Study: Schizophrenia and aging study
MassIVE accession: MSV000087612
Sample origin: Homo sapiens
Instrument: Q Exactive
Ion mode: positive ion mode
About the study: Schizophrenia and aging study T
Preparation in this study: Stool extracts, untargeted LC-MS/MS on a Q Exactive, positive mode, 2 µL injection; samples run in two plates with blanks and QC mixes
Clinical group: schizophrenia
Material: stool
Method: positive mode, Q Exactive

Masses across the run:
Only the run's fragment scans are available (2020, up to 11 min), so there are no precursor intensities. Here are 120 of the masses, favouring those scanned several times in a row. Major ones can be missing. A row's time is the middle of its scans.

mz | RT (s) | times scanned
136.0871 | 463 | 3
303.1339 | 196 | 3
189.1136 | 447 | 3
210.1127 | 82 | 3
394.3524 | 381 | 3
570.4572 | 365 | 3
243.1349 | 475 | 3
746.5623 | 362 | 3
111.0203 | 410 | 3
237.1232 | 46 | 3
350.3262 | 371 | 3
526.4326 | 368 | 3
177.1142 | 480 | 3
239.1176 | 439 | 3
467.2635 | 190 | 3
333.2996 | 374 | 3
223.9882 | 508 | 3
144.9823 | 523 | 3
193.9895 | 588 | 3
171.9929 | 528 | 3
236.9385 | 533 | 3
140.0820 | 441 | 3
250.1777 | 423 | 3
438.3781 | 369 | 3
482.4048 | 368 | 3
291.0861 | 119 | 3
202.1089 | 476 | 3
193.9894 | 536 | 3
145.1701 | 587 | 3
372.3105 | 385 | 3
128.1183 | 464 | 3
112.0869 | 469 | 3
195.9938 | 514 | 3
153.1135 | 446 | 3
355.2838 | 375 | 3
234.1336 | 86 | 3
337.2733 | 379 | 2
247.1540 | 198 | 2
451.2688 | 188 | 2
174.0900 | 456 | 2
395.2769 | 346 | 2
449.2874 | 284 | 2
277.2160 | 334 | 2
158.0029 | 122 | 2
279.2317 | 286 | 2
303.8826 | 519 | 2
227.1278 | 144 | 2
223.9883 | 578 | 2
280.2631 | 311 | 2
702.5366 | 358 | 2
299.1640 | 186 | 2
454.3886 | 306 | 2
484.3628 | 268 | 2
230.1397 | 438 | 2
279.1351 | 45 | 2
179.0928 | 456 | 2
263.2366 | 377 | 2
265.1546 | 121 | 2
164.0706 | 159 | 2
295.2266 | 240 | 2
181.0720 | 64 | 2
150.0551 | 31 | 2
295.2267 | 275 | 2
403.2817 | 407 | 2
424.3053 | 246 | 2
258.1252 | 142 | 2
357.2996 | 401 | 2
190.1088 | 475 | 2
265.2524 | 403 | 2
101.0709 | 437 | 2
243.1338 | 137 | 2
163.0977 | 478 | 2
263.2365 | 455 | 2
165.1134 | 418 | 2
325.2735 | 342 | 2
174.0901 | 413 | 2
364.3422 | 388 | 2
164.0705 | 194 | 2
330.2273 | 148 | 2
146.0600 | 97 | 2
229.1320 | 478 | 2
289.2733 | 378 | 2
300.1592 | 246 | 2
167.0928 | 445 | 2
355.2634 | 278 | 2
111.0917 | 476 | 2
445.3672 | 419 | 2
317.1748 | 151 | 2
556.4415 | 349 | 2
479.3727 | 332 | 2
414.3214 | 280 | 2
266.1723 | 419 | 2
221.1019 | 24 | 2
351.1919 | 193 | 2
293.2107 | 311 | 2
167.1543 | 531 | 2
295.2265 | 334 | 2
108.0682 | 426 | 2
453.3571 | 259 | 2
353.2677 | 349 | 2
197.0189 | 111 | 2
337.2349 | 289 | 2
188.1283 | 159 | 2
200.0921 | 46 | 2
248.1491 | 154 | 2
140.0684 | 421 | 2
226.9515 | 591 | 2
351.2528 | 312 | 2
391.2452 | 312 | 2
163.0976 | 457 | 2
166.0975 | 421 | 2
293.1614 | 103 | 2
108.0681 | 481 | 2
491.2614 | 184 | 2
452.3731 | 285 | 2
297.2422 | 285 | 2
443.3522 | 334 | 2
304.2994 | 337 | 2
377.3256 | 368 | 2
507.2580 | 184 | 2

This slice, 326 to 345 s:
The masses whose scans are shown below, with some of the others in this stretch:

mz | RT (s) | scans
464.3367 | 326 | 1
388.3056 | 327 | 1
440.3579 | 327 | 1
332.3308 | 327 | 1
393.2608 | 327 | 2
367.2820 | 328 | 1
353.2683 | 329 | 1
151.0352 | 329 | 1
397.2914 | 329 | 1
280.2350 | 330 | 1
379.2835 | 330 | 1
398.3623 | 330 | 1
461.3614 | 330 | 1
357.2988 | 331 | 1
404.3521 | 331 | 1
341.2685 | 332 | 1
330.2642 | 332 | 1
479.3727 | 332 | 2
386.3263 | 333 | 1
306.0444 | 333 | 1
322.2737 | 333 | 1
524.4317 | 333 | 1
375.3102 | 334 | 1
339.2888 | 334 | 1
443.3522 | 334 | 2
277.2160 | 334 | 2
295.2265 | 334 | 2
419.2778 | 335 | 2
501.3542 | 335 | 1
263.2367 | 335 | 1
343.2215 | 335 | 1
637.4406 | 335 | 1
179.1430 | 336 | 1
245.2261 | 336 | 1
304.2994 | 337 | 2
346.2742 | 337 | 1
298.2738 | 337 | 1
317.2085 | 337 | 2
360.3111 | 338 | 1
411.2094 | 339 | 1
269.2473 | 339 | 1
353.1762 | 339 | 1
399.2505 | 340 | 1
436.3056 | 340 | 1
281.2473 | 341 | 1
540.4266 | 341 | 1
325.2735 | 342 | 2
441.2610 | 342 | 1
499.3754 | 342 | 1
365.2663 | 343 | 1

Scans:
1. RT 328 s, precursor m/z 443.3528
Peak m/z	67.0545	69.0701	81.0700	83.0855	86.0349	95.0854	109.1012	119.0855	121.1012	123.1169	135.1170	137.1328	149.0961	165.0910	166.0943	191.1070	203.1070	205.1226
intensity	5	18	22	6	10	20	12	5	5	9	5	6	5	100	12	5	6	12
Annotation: C29H47O3+; most likely C29H46O3 as [M+H]+. No structure assigned. This scan alone may not settle the call.
Possible structures for C29H46O3 [M+H]+ (probability):
- CC(C)=CCCC(C)=CCCC(C)=CCCC(C)(O)CCc1c(C)c(O)c(C)c(C)c1O: 15%
- CC(C)=CCCC(C)=CCCC(C)=CCCC(C)(O)CCc1c(C)c(C)c(C)c(O)c1O: 4%
- CC(C)=CCCC(C)=CCCC(C)=CCCC(C)(O)CCc1c(C)c(C)c(O)c(O)c1C: 4%
- not listed: 77%
Assigned peaks:
- m/z 67.0545 C5H7+
- m/z 69.0701 C5H9+
- m/z 81.0700 C6H9+
- m/z 83.0855 C6H11+
- m/z 95.0854 C7H11+
- m/z 109.1012 C8H13+
- m/z 119.0855 C9H11+
- m/z 121.1012 C9H13+
- m/z 123.1169 C9H15+
- m/z 135.1170 C10H15+
- m/z 137.1328 C10H17+
- m/z 149.0961 C10H13O+
- m/z 165.0910 C10H13O2+
- m/z 191.1070 C12H15O2+
- m/z 203.1070 C13H15O2+
- m/z 205.1226 C13H17O2+

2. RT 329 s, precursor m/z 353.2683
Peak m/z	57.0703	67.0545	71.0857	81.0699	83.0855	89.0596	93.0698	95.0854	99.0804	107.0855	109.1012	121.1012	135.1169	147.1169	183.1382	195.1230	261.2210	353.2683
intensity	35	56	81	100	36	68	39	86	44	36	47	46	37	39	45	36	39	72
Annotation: Ion formula C21H37O4+; adduct and structure open.
Assigned peaks:
- m/z 57.0703 C4H9+
- m/z 67.0545 C5H7+
- m/z 71.0857 C5H11+
- m/z 81.0699 C6H9+
- m/z 83.0855 C6H11+
- m/z 93.0698 C7H9+
- m/z 95.0854 C7H11+
- m/z 99.0804 C6H11O+
- m/z 107.0855 C8H11+
- m/z 109.1012 C8H13+
- m/z 121.1012 C9H13+
- m/z 135.1169 C10H15+
- m/z 147.1169 C11H15+
- m/z 183.1382 C11H19O2+ (C10H18O2 lost)
- m/z 261.2210 C18H29O+ (C3H8O3 lost)
- m/z 353.2683 C21H37O4+ (precursor)

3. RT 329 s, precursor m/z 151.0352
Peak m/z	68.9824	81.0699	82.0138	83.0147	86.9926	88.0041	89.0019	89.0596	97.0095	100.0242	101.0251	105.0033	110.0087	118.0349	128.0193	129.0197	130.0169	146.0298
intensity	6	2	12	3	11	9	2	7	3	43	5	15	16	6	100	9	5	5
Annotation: Reads as magnesium adduct ion (MgC5H7N2O2+).

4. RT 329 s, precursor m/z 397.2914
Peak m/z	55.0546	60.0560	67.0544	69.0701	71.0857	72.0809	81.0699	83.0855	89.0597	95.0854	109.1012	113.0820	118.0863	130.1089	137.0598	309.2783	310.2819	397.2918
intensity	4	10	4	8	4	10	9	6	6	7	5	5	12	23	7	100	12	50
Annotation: A weak lead: MG 18:0;O, C21H42O5, [M+Na]+. This ion alone may not settle the call.
Assigned peaks:
- m/z 67.0544 C5H7+
- m/z 69.0701 C5H9+
- m/z 81.0699 C6H9+
- m/z 83.0855 C6H11+
- m/z 95.0854 C7H11+
- m/z 109.1012 C8H13+
- m/z 137.0598 C8H9O2+
- m/z 309.2783 C20H37O2+
- m/z 397.2918 C21H42NaO5+ (precursor)

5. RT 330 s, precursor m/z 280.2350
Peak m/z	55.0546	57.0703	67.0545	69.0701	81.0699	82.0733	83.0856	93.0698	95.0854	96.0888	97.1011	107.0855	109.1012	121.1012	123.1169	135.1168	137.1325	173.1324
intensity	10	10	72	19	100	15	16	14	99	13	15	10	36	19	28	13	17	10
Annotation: Ion formula C18H31O2+; adduct and structure open. Likely class: Fatty Acyls. The selected precursor is its M+1 isotope peak.

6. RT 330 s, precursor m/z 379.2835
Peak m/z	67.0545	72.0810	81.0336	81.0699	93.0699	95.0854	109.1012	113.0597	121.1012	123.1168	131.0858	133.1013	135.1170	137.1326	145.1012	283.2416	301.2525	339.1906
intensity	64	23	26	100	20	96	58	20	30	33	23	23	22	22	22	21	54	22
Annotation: C23H39O4+; most likely C23H38O4 as [M+H]+. No structure assigned.
Possible structures for C23H38O4 [M+H]+ (probability):
- Persenone A, CCCCCC=CCC=CCCCCCC=CC(=O)CC(O)COC(C)=O: 18%
- not listed: 82%
Assigned peaks:
- m/z 67.0545 C5H7+
- m/z 81.0336 C5H5O+
- m/z 81.0699 C6H9+
- m/z 93.0699 C7H9+
- m/z 95.0854 C7H11+
- m/z 109.1012 C8H13+
- m/z 113.0597 C6H9O2+
- m/z 121.1012 C9H13+
- m/z 123.1168 C9H15+
- m/z 131.0858 C10H11+
- m/z 133.1013 C10H13+
- m/z 135.1170 C10H15+
- m/z 137.1326 C10H17+
- m/z 145.1012 C11H13+
- m/z 283.2416 C21H31+
- m/z 301.2525 C21H33O+ (C2H6O3 lost)

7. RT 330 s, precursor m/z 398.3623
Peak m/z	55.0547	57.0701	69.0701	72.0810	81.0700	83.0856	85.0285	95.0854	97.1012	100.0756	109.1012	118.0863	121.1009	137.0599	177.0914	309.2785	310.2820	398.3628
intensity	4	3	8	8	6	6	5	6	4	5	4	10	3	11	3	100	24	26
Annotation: Ion formula C24H48NO3+; adduct and structure open. Likely class: Fatty Acyls.
Possible structures for C24H48NO3 [M]+ (probability):
- CCCCCCCCC=CCCCCCCCC(=O)OCC[N+](C)(C)CCO: 46%
- not listed: 54%
Assigned peaks:
- m/z 69.0701 C5H9+
- m/z 72.0810 C4H10N+
- m/z 81.0700 C6H9+
- m/z 83.0856 C6H11+
- m/z 85.0285 C4H5O2+
- m/z 95.0854 C7H11+
- m/z 100.0756 C5H10NO+
- m/z 109.1012 C8H13+
- m/z 118.0863 C5H12NO2+
- m/z 137.0599 C8H9O2+
- m/z 309.2785 C20H37O2+ (C4H11NO lost)
- m/z 398.3628 C24H48NO3+ (precursor)

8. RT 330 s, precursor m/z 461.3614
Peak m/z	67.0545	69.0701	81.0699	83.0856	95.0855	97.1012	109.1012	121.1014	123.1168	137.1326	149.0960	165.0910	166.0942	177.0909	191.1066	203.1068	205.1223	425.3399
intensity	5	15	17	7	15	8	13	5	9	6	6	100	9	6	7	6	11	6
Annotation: [M+H]+ of C29H48O4; a weak lead is 13'-carboxy-alpha-tocopherol, Cc1c(C)c2c(c(C)c1O)CCC(C)(CCCC(C)CCCC(C)CCCC(C)C(=O)O)O2 or something close to it. Likely class: Prenol lipids.
Assigned peaks:
- m/z 67.0545 C5H7+
- m/z 69.0701 C5H9+
- m/z 81.0699 C6H9+
- m/z 83.0856 C6H11+
- m/z 95.0855 C7H11+
- m/z 97.1012 C7H13+
- m/z 109.1012 C8H13+
- m/z 121.1014 C9H13+
- m/z 123.1168 C9H15+
- m/z 137.1326 C10H17+
- m/z 149.0960 C10H13O+
- m/z 165.0910 C10H13O2+
- m/z 177.0909 C11H13O2+
- m/z 191.1066 C12H15O2+
- m/z 203.1068 C13H15O2+
- m/z 205.1223 C13H17O2+

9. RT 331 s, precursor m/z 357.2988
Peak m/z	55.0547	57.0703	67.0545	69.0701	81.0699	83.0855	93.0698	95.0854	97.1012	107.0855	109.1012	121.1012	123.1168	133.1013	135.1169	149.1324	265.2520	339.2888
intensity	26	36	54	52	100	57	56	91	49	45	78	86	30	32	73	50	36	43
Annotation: Ion formula C21H41O4+; adduct and structure open. Likely class: Glycerolipids.
Assigned peaks:
- m/z 55.0547 C4H7+
- m/z 57.0703 C4H9+
- m/z 67.0545 C5H7+
- m/z 69.0701 C5H9+
- m/z 81.0699 C6H9+
- m/z 83.0855 C6H11+
- m/z 93.0698 C7H9+
- m/z 95.0854 C7H11+
- m/z 97.1012 C7H13+
- m/z 107.0855 C8H11+
- m/z 109.1012 C8H13+
- m/z 121.1012 C9H13+
- m/z 123.1168 C9H15+
- m/z 133.1013 C10H13+
- m/z 135.1169 C10H15+
- m/z 149.1324 C11H17+
- m/z 265.2520 C18H33O+ (C3H8O3 lost)
- m/z 339.2888 C21H39O3+ (H2O lost)

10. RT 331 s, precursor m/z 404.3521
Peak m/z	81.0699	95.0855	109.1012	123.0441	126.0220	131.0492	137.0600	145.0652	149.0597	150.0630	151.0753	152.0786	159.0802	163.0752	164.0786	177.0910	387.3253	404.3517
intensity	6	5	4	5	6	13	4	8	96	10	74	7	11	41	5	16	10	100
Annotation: Ion formula C26H46NO2+; adduct and structure open. Likely class: Carboxylic acids and derivatives.
Assigned peaks:
- m/z 81.0699 C6H9+
- m/z 95.0855 C7H11+
- m/z 109.1012 C8H13+
- m/z 123.0441 C7H7O2+
- m/z 131.0492 C9H7O+
- m/z 145.0652 C10H9O+
- m/z 149.0597 C9H9O2+
- m/z 151.0753 C9H11O2+
- m/z 159.0802 C11H11O+
- m/z 163.0752 C10H11O2+
- m/z 177.0910 C11H13O2+
- m/z 387.3253 C26H43O2+ (NH3 lost)
- m/z 404.3517 C26H46NO2+ (precursor)

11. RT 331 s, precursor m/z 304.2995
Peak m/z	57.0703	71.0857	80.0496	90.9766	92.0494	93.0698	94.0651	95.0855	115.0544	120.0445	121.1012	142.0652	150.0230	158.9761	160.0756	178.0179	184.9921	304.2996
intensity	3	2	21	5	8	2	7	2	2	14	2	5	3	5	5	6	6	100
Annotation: [M]+ of C21H38N; a weak lead is Cetylpyridinium, CCCCCCCCCCCCCCCC[n+]1ccccc1 or something close to it.

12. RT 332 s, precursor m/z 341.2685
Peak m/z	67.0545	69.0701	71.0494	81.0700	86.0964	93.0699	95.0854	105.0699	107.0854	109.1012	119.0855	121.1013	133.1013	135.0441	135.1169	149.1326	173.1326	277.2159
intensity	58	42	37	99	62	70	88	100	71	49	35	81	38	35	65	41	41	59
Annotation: By mass alone: 149.1326 C11H17+, 135.1169 C10H15+, 133.1013 C10H13+, 121.1013 C9H13+, 119.0855 C9H11+, 109.1012 C8H13+, 107.0854 C8H11+, 105.0699 C8H9+, 95.0854 C7H11+, 93.0699 C7H9+, 86.0964 C5H12N+, 81.0700 C6H9+, 71.0494 C4H7O+, 69.0701 C5H9+, 67.0545 C5H7+. Possible markers: 86.0964 (leucine or isoleucine immonium).

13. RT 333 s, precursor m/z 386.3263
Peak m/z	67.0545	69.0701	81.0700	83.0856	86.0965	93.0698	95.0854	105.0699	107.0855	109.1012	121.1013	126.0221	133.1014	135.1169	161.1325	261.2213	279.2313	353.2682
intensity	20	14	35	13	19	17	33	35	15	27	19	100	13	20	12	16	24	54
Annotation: Best ion formula, uncertain: C22H44NO4+. This ion alone may not settle the call.
Assigned peaks:
- m/z 67.0545 C5H7+
- m/z 69.0701 C5H9+
- m/z 81.0700 C6H9+
- m/z 83.0856 C6H11+
- m/z 86.0965 C5H12N+
- m/z 93.0698 C7H9+
- m/z 95.0854 C7H11+
- m/z 105.0699 C8H9+
- m/z 107.0855 C8H11+
- m/z 109.1012 C8H13+
- m/z 121.1013 C9H13+
- m/z 133.1014 C10H13+
- m/z 135.1169 C10H15+
- m/z 161.1325 C12H17+

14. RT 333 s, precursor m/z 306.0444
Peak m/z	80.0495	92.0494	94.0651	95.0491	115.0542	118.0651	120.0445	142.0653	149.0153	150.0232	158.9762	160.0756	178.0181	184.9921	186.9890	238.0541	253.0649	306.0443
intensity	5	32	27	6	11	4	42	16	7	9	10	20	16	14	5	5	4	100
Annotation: C16H14Cl2NO+; most likely C16H13Cl2NO as [M+H]+. No structure assigned.
Assigned peaks:
- m/z 80.0495 C5H6N+
- m/z 92.0494 C6H6N+
- m/z 94.0651 C6H8N+
- m/z 95.0491 C6H7O+
- m/z 115.0542 C9H7+ (C7H7Cl2NO lost)
- m/z 118.0651 C8H8N+ (C8H6Cl2O lost)
- m/z 120.0445 C7H6NO+ (C9H8Cl2 lost)
- m/z 142.0653 C10H8N+ (C6H6Cl2O lost)
- m/z 149.0153 C9H6Cl+ (C7H8ClNO lost)
- m/z 150.0232 C9H7Cl+•
- m/z 158.9762 C7H5Cl2+ (C9H9NO lost)
- m/z 160.0756 C10H10NO+ (C6H4Cl2 lost)
- m/z 184.9921 C9H7Cl2+ (C7H7NO lost)
- m/z 238.0541 C16H11Cl+•
- m/z 306.0443 C16H14Cl2NO+ (precursor)

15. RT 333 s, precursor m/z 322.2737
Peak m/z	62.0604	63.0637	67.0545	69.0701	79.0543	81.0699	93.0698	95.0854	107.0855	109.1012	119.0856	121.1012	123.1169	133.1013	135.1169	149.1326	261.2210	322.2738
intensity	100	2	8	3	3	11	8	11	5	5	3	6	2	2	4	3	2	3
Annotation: A weak lead: NAE 18:3, C20H35NO2, [M+H]+.
Assigned peaks:
- m/z 62.0604 C2H8NO+
- m/z 67.0545 C5H7+
- m/z 81.0699 C6H9+
- m/z 93.0698 C7H9+
- m/z 95.0854 C7H11+
- m/z 107.0855 C8H11+
- m/z 109.1012 C8H13+
- m/z 121.1012 C9H13+
- m/z 322.2738 C20H36NO2+ (precursor)

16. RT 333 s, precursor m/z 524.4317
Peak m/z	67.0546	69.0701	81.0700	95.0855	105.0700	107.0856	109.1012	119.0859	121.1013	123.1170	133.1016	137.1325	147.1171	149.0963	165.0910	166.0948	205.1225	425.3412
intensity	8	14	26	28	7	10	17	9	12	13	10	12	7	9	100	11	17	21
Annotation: C31H58NO5+; most likely C31H54O5 as [M+NH4]+. No structure assigned.
Assigned peaks:
- m/z 67.0546 C5H7+
- m/z 69.0701 C5H9+
- m/z 81.0700 C6H9+
- m/z 95.0855 C7H11+
- m/z 105.0700 C8H9+
- m/z 107.0856 C8H11+
- m/z 109.1012 C8H13+
- m/z 119.0859 C9H11+
- m/z 121.1013 C9H13+
- m/z 123.1170 C9H15+
- m/z 133.1016 C10H13+
- m/z 137.1325 C10H17+
- m/z 147.1171 C11H15+
- m/z 149.0963 C10H13O+
- m/z 165.0910 C10H13O2+
- m/z 205.1225 C13H17O2+
- m/z 425.3412 C29H45O2+

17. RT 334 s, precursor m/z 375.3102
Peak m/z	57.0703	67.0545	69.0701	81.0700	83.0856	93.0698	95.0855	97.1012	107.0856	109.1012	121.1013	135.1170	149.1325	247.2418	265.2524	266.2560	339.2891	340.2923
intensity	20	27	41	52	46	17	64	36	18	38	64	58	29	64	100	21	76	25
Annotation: Comes out with scan 4, and together they fit one molecule, C21H42O5, as [M+Na]+ there and [M+H]+ here. Likely the lipid MG 18:0;O (C21H42O5, [M+H]+).
Assigned peaks:
- m/z 57.0703 C4H9+
- m/z 67.0545 C5H7+
- m/z 69.0701 C5H9+
- m/z 81.0700 C6H9+
- m/z 83.0856 C6H11+
- m/z 93.0698 C7H9+
- m/z 95.0855 C7H11+
- m/z 97.1012 C7H13+
- m/z 107.0856 C8H11+
- m/z 109.1012 C8H13+
- m/z 121.1013 C9H13+
- m/z 135.1170 C10H15+
- m/z 149.1325 C11H17+
- m/z 247.2418 C18H31+
- m/z 265.2524 C18H33O+
- m/z 339.2891 C21H39O3+ (2 H2O lost)

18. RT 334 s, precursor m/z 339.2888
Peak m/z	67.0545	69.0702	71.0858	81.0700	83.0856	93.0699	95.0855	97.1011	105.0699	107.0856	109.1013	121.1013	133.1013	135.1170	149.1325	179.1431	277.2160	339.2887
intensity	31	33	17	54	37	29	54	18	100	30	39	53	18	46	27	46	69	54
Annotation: Comes out with scan 17, and together they fit one molecule, C21H42O5, as [M+H]+ there and [M+H-2H2O]+ here. So this ion is probably C21H39O3+.
Assigned peaks:
- m/z 67.0545 C5H7+
- m/z 69.0702 C5H9+
- m/z 71.0858 C5H11+
- m/z 81.0700 C6H9+
- m/z 83.0856 C6H11+
- m/z 93.0699 C7H9+
- m/z 95.0855 C7H11+
- m/z 97.1011 C7H13+
- m/z 105.0699 C8H9+
- m/z 107.0856 C8H11+
- m/z 109.1013 C8H13+
- m/z 121.1013 C9H13+
- m/z 133.1013 C10H13+
- m/z 135.1170 C10H15+
- m/z 149.1325 C11H17+ (C10H22O3 lost)
- m/z 179.1431 C12H19O+ (C9H20O2 lost)
- m/z 277.2160 C18H29O2+
- m/z 339.2887 C21H39O3+ (precursor)

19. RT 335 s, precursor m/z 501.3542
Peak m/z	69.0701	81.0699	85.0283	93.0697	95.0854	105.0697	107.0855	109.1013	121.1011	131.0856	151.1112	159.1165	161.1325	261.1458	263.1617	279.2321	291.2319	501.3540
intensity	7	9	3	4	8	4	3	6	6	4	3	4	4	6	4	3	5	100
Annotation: C29H50NaO5+; most likely C29H50O5 as [M+Na]+. No structure assigned. Likely class: Prenol lipids. This ion alone may not settle the call.
Assigned peaks:
- m/z 69.0701 C5H9+
- m/z 81.0699 C6H9+
- m/z 85.0283 C4H5O2+
- m/z 93.0697 C7H9+
- m/z 95.0854 C7H11+
- m/z 105.0697 C8H9+
- m/z 107.0855 C8H11+
- m/z 109.1013 C8H13+
- m/z 121.1011 C9H13+
- m/z 131.0856 C10H11+
- m/z 151.1112 C10H15O+
- m/z 159.1165 C12H15+
- m/z 161.1325 C12H17+
- m/z 261.1458 C14H22NaO3+
- m/z 263.1617 C14H24NaO3+
- m/z 279.2321 C18H31O2+
- m/z 291.2319 C19H31O2+
- m/z 501.3540 C29H50NaO5+ (precursor)

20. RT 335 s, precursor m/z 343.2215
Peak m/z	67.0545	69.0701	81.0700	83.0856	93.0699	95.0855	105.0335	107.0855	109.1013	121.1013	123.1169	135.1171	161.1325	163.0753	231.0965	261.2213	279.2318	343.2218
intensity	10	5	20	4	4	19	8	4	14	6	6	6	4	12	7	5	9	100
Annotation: By mass alone: 161.1325 C12H17+, 135.1171 C10H15+, 123.1169 C9H15+, 121.1013 C9H13+, 109.1013 C8H13+, 107.0855 C8H11+, 95.0855 C7H11+, 93.0699 C7H9+, 83.0856 C6H11+, 81.0700 C6H9+, 69.0701 C5H9+, 67.0545 C5H7+. Candidate ion formulas, none certain: C17H31N2O5+, score 0.10.

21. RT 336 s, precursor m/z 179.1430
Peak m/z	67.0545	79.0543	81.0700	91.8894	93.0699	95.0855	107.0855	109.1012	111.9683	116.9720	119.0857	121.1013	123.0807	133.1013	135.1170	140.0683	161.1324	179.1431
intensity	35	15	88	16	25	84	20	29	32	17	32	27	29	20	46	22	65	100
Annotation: Ion formula C12H19O+; adduct and structure open.
Assigned peaks:
- m/z 67.0545 C5H7+ (C7H12O lost)
- m/z 79.0543 C6H7+ (C6H12O lost)
- m/z 81.0700 C6H9+ (C6H10O lost)
- m/z 93.0699 C7H9+ (C5H10O lost)
- m/z 95.0855 C7H11+ (C5H8O lost)
- m/z 107.0855 C8H11+ (C4H8O lost)
- m/z 109.1012 C8H13+ (C4H6O lost)
- m/z 119.0857 C9H11+ (C3H8O lost)
- m/z 121.1013 C9H13+ (C3H6O lost)
- m/z 123.0807 C8H11O+ (C4H8 lost)
- m/z 133.1013 C10H13+ (C2H6O lost)
- m/z 135.1170 C10H15+ (C2H4O lost)
- m/z 161.1324 C12H17+ (H2O lost)
- m/z 179.1431 C12H19O+ (precursor)

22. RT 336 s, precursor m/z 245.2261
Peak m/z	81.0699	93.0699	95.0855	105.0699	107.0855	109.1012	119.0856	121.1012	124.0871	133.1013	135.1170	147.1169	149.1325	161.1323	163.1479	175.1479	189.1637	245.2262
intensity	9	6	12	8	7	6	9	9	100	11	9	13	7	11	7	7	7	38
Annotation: Ion formula C18H29+; adduct and structure open. Much of the strong signal is not assigned to this ion.

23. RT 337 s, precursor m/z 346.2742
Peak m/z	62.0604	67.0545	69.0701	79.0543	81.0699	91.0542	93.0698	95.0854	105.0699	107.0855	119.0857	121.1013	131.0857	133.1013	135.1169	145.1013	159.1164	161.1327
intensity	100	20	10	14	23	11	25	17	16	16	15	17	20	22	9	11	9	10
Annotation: [M+H]+ of NAE 20:5, C22H35NO2 (rule-based lipid annotation).
Assigned peaks:
- m/z 62.0604 C2H8NO+
- m/z 67.0545 C5H7+
- m/z 69.0701 C5H9+
- m/z 79.0543 C6H7+
- m/z 81.0699 C6H9+
- m/z 91.0542 C7H7+
- m/z 93.0698 C7H9+
- m/z 95.0854 C7H11+
- m/z 105.0699 C8H9+
- m/z 107.0855 C8H11+
- m/z 119.0857 C9H11+
- m/z 121.1013 C9H13+
- m/z 131.0857 C10H11+
- m/z 133.1013 C10H13+
- m/z 135.1169 C10H15+
- m/z 145.1013 C11H13+
- m/z 159.1164 C12H15+ (C10H21NO2 lost)
- m/z 161.1327 C12H17+ (C10H19NO2 lost)

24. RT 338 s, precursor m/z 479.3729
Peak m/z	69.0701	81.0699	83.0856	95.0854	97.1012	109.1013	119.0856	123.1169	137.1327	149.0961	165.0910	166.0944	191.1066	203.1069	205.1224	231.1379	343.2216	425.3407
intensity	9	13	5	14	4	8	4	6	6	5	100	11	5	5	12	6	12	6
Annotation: Appears at about the same time as scan 19, and together they fit one molecule, C29H50O5, as [M+Na]+ there and [M+H]+ here. That would make the ion C29H51O5+.
Assigned peaks:
- m/z 69.0701 C5H9+
- m/z 81.0699 C6H9+
- m/z 83.0856 C6H11+
- m/z 95.0854 C7H11+
- m/z 97.1012 C7H13+
- m/z 109.1013 C8H13+
- m/z 119.0856 C9H11+
- m/z 123.1169 C9H15+
- m/z 137.1327 C10H17+
- m/z 149.0961 C10H13O+
- m/z 165.0910 C10H13O2+
- m/z 191.1066 C12H15O2+
- m/z 203.1069 C13H15O2+
- m/z 205.1224 C13H17O2+
- m/z 231.1379 C15H19O2+
- m/z 425.3407 C29H45O2+ (3 H2O lost)

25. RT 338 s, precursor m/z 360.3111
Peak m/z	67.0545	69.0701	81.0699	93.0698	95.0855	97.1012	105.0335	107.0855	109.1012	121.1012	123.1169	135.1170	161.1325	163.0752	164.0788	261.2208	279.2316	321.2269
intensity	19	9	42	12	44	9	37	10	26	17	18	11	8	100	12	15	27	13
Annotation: Best ion formula, uncertain: C20H42NO4+.
Assigned peaks:
- m/z 67.0545 C5H7+
- m/z 69.0701 C5H9+
- m/z 81.0699 C6H9+
- m/z 93.0698 C7H9+
- m/z 95.0855 C7H11+
- m/z 97.1012 C7H13+
- m/z 105.0335 C7H5O+
- m/z 107.0855 C8H11+
- m/z 109.1012 C8H13+
- m/z 121.1012 C9H13+
- m/z 123.1169 C9H15+
- m/z 135.1170 C10H15+
- m/z 161.1325 C12H17+
- m/z 261.2208 C18H29O+
- m/z 279.2316 C18H31O2+

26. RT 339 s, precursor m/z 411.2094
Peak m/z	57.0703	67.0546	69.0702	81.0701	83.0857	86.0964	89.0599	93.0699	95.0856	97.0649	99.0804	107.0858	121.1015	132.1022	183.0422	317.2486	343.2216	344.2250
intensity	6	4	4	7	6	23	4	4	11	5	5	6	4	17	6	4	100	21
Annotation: By mass alone: 132.1022 C6H14NO2+, 107.0858 C8H11+, 95.0856 C7H11+, 86.0964 C5H12N+, 83.0857 C6H11+, 81.0701 C6H9+, 57.0703 C4H9+. Possible markers: 86.0964 (leucine or isoleucine immonium).

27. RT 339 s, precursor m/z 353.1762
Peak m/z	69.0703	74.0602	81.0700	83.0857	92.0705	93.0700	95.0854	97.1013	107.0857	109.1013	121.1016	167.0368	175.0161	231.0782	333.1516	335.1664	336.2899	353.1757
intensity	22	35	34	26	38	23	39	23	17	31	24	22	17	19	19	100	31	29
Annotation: Mass differences fit H2O to 335.1664. By mass alone: 121.1016 C9H13+, 109.1013 C8H13+, 107.0857 C8H11+, 97.1013 C7H13+, 95.0854 C7H11+, 93.0700 C7H9+, 92.0705 C3H10NO2+, 83.0857 C6H11+, 81.0700 C6H9+, 74.0602 C3H8NO+, 69.0703 C5H9+.

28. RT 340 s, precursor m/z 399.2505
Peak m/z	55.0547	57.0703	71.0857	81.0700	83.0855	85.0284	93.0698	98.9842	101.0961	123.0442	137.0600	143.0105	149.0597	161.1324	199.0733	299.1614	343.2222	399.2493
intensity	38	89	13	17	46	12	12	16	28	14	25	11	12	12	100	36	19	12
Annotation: [M+H]+ of C18H39O7P; probably Tri(butoxyethyl)phosphate, CCCCOCCOP(=O)(OCCOCCCC)OCCOCCCC or a near isomer.
Possible structures for C18H39O7P [M+H]+ (probability):
- Tri(butoxyethyl)phosphate, CCCCOCCOP(=O)(OCCOCCCC)OCCOCCCC: 44%
- tris[2-(2-methylpropoxy)ethyl] phosphate, CC(C)COCCOP(=O)(OCCOCC(C)C)OCCOCC(C)C: 3%
- tris(2-butan-2-yloxyethyl) phosphate, CCC(C)OCCOP(=O)(OCCOC(C)CC)OCCOC(C)CC: 3%
- not listed: 50%
Assigned peaks:
- m/z 55.0547 C4H7+
- m/z 57.0703 C4H9+
- m/z 71.0857 C5H11+
- m/z 81.0700 C6H9+
- m/z 83.0855 C6H11+
- m/z 85.0284 C4H5O2+
- m/z 93.0698 C7H9+
- m/z 98.9842 H4O4P+
- m/z 101.0961 C6H13O+
- m/z 123.0442 C7H7O2+
- m/z 137.0600 C8H9O2+
- m/z 143.0105 C2H8O5P+
- m/z 149.0597 C9H9O2+
- m/z 161.1324 C12H17+
- m/z 199.0733 C6H16O5P+
- m/z 299.1614 C12H28O6P+ (C6H12O lost)
- m/z 399.2493 C18H40O7P+ (precursor)

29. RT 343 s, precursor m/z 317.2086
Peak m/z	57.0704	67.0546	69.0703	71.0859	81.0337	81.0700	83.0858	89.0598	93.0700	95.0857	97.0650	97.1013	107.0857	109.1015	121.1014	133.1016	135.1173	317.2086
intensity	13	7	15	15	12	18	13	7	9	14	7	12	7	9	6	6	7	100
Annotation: C18H30NaO3+; most likely C18H30O3 as [M+Na]+. No structure assigned.
Assigned peaks:
- m/z 57.0704 C4H9+
- m/z 67.0546 C5H7+
- m/z 69.0703 C5H9+
- m/z 71.0859 C5H11+
- m/z 81.0337 C5H5O+
- m/z 81.0700 C6H9+
- m/z 83.0858 C6H11+
- m/z 93.0700 C7H9+
- m/z 95.0857 C7H11+
- m/z 97.0650 C6H9O+
- m/z 97.1013 C7H13+
- m/z 107.0857 C8H11+
- m/z 109.1015 C8H13+
- m/z 121.1014 C9H13+ (C9H17NaO3 lost)
- m/z 133.1016 C10H13+ (C8H17NaO3 lost)
- m/z 135.1173 C10H15+ (C8H15NaO3 lost)
- m/z 317.2086 C18H30NaO3+ (precursor)

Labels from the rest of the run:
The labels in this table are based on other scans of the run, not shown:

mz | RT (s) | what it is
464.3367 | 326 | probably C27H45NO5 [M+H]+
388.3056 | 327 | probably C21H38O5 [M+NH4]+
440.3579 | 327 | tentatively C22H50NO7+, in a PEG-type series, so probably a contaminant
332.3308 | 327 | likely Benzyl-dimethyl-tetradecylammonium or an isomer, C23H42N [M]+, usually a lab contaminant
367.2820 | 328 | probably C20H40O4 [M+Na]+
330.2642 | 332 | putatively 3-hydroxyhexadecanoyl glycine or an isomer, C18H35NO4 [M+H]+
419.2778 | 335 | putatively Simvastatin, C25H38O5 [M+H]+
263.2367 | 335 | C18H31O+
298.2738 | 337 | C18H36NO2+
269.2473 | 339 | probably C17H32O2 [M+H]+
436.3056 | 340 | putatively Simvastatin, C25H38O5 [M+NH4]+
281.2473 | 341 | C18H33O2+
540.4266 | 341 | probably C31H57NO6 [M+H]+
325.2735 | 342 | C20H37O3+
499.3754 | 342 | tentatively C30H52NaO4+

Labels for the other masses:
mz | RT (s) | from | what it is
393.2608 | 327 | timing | probably [M+Na]+ of the molecule that gives 388.3056 (C21H38O5)
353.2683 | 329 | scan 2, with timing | probably [M+H-H2O]+ of the molecule that gives 388.3056 (C21H38O5)
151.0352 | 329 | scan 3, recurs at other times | probably a magnesium adduct ion (perhaps background, or a peak's tail)
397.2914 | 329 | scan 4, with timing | probably [M+Na]+ of the molecule that gives 375.3102 (likely MG 18:0;O)
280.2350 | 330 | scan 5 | perhaps an isotope peak of C18H31O2+
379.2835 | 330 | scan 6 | probably C23H38O4 [M+H]+
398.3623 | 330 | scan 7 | C24H48NO3+
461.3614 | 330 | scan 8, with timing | tentatively 13'-carboxy-alpha-tocopherol or an isomer, C29H48O4 [M+H]+, though it may just be [M+H-H2O]+ of the molecule that gives 479.3727 (C29H50O5)
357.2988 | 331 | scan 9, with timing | probably [M+H-H2O]+ of the molecule that gives 375.3102 (likely MG 18:0;O)
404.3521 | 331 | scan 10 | C26H46NO2+
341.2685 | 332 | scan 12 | unlabelled
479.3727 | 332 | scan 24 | probably C29H50O5 [M+H]+
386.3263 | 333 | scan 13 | tentatively C22H44NO4+
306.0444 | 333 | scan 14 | probably C16H13Cl2NO [M+H]+
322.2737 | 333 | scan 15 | tentatively NAE 18:3, C20H35NO2 [M+H]+
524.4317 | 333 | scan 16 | probably C31H54O5 [M+NH4]+
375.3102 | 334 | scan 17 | likely MG 18:0;O, C21H42O5 [M+H]+
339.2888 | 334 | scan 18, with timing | probably [M+H-2H2O]+ of the molecule that gives 375.3102 (likely MG 18:0;O)
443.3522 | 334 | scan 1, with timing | probably [M+H-2H2O]+ of the molecule that gives 479.3727 (C29H50O5)
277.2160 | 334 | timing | probably [M+H-H2O]+ of the molecule that gives 317.2085 (C18H30O3)
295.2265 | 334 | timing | probably [M+H]+ of the molecule that gives 317.2085 (C18H30O3)
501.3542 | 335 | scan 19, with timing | probably [M+Na]+ of the molecule that gives 479.3727 (C29H50O5)
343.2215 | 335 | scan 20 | unlabelled
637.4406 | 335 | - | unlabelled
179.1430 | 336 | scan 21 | C12H19O+
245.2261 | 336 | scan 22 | probably C18H29+ (the spectrum may be mixed)
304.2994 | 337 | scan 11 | tentatively Cetylpyridinium or an isomer, C21H38N [M]+, usually a lab contaminant
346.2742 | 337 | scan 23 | NAE 20:5, C22H35NO2 [M+H]+
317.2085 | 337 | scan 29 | probably C18H30O3 [M+Na]+
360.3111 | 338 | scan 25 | tentatively C20H42NO4+
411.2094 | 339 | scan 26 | unlabelled
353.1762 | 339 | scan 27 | unlabelled
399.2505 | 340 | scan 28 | likely Tri(butoxyethyl)phosphate or an isomer, C18H39O7P [M+H]+, usually a lab contaminant
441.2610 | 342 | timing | probably [M+Na]+ of the molecule that gives 436.3056 (putatively Simvastatin)
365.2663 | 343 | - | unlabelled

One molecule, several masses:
- At 327 s, 3 masses probably come from one molecule, C21H38O5: 388.3056 [M+NH4]+, 393.2608 [M+Na]+ and 353.2683 [M+H-H2O]+.
- At 332 s, 3 masses probably come from one molecule, C29H50O5: 479.3727 [M+H]+, 501.3542 [M+Na]+ and 443.3522 [M+H-2H2O]+.
- At 334 s, 4 masses probably come from one molecule, likely MG 18:0;O (C21H42O5): 375.3102 [M+H]+, 397.2914 [M+Na]+, 357.2988 [M+H-H2O]+ and 339.2888 [M+H-2H2O]+.
- At 337 s, 3 masses probably come from one molecule, C18H30O3: 317.2085 [M+Na]+, 295.2265 [M+H]+ and 277.2160 [M+H-H2O]+.
- At 340 s, 2 masses probably come from one molecule, putatively Simvastatin (C25H38O5): 436.3056 [M+NH4]+ and 441.2610 [M+Na]+.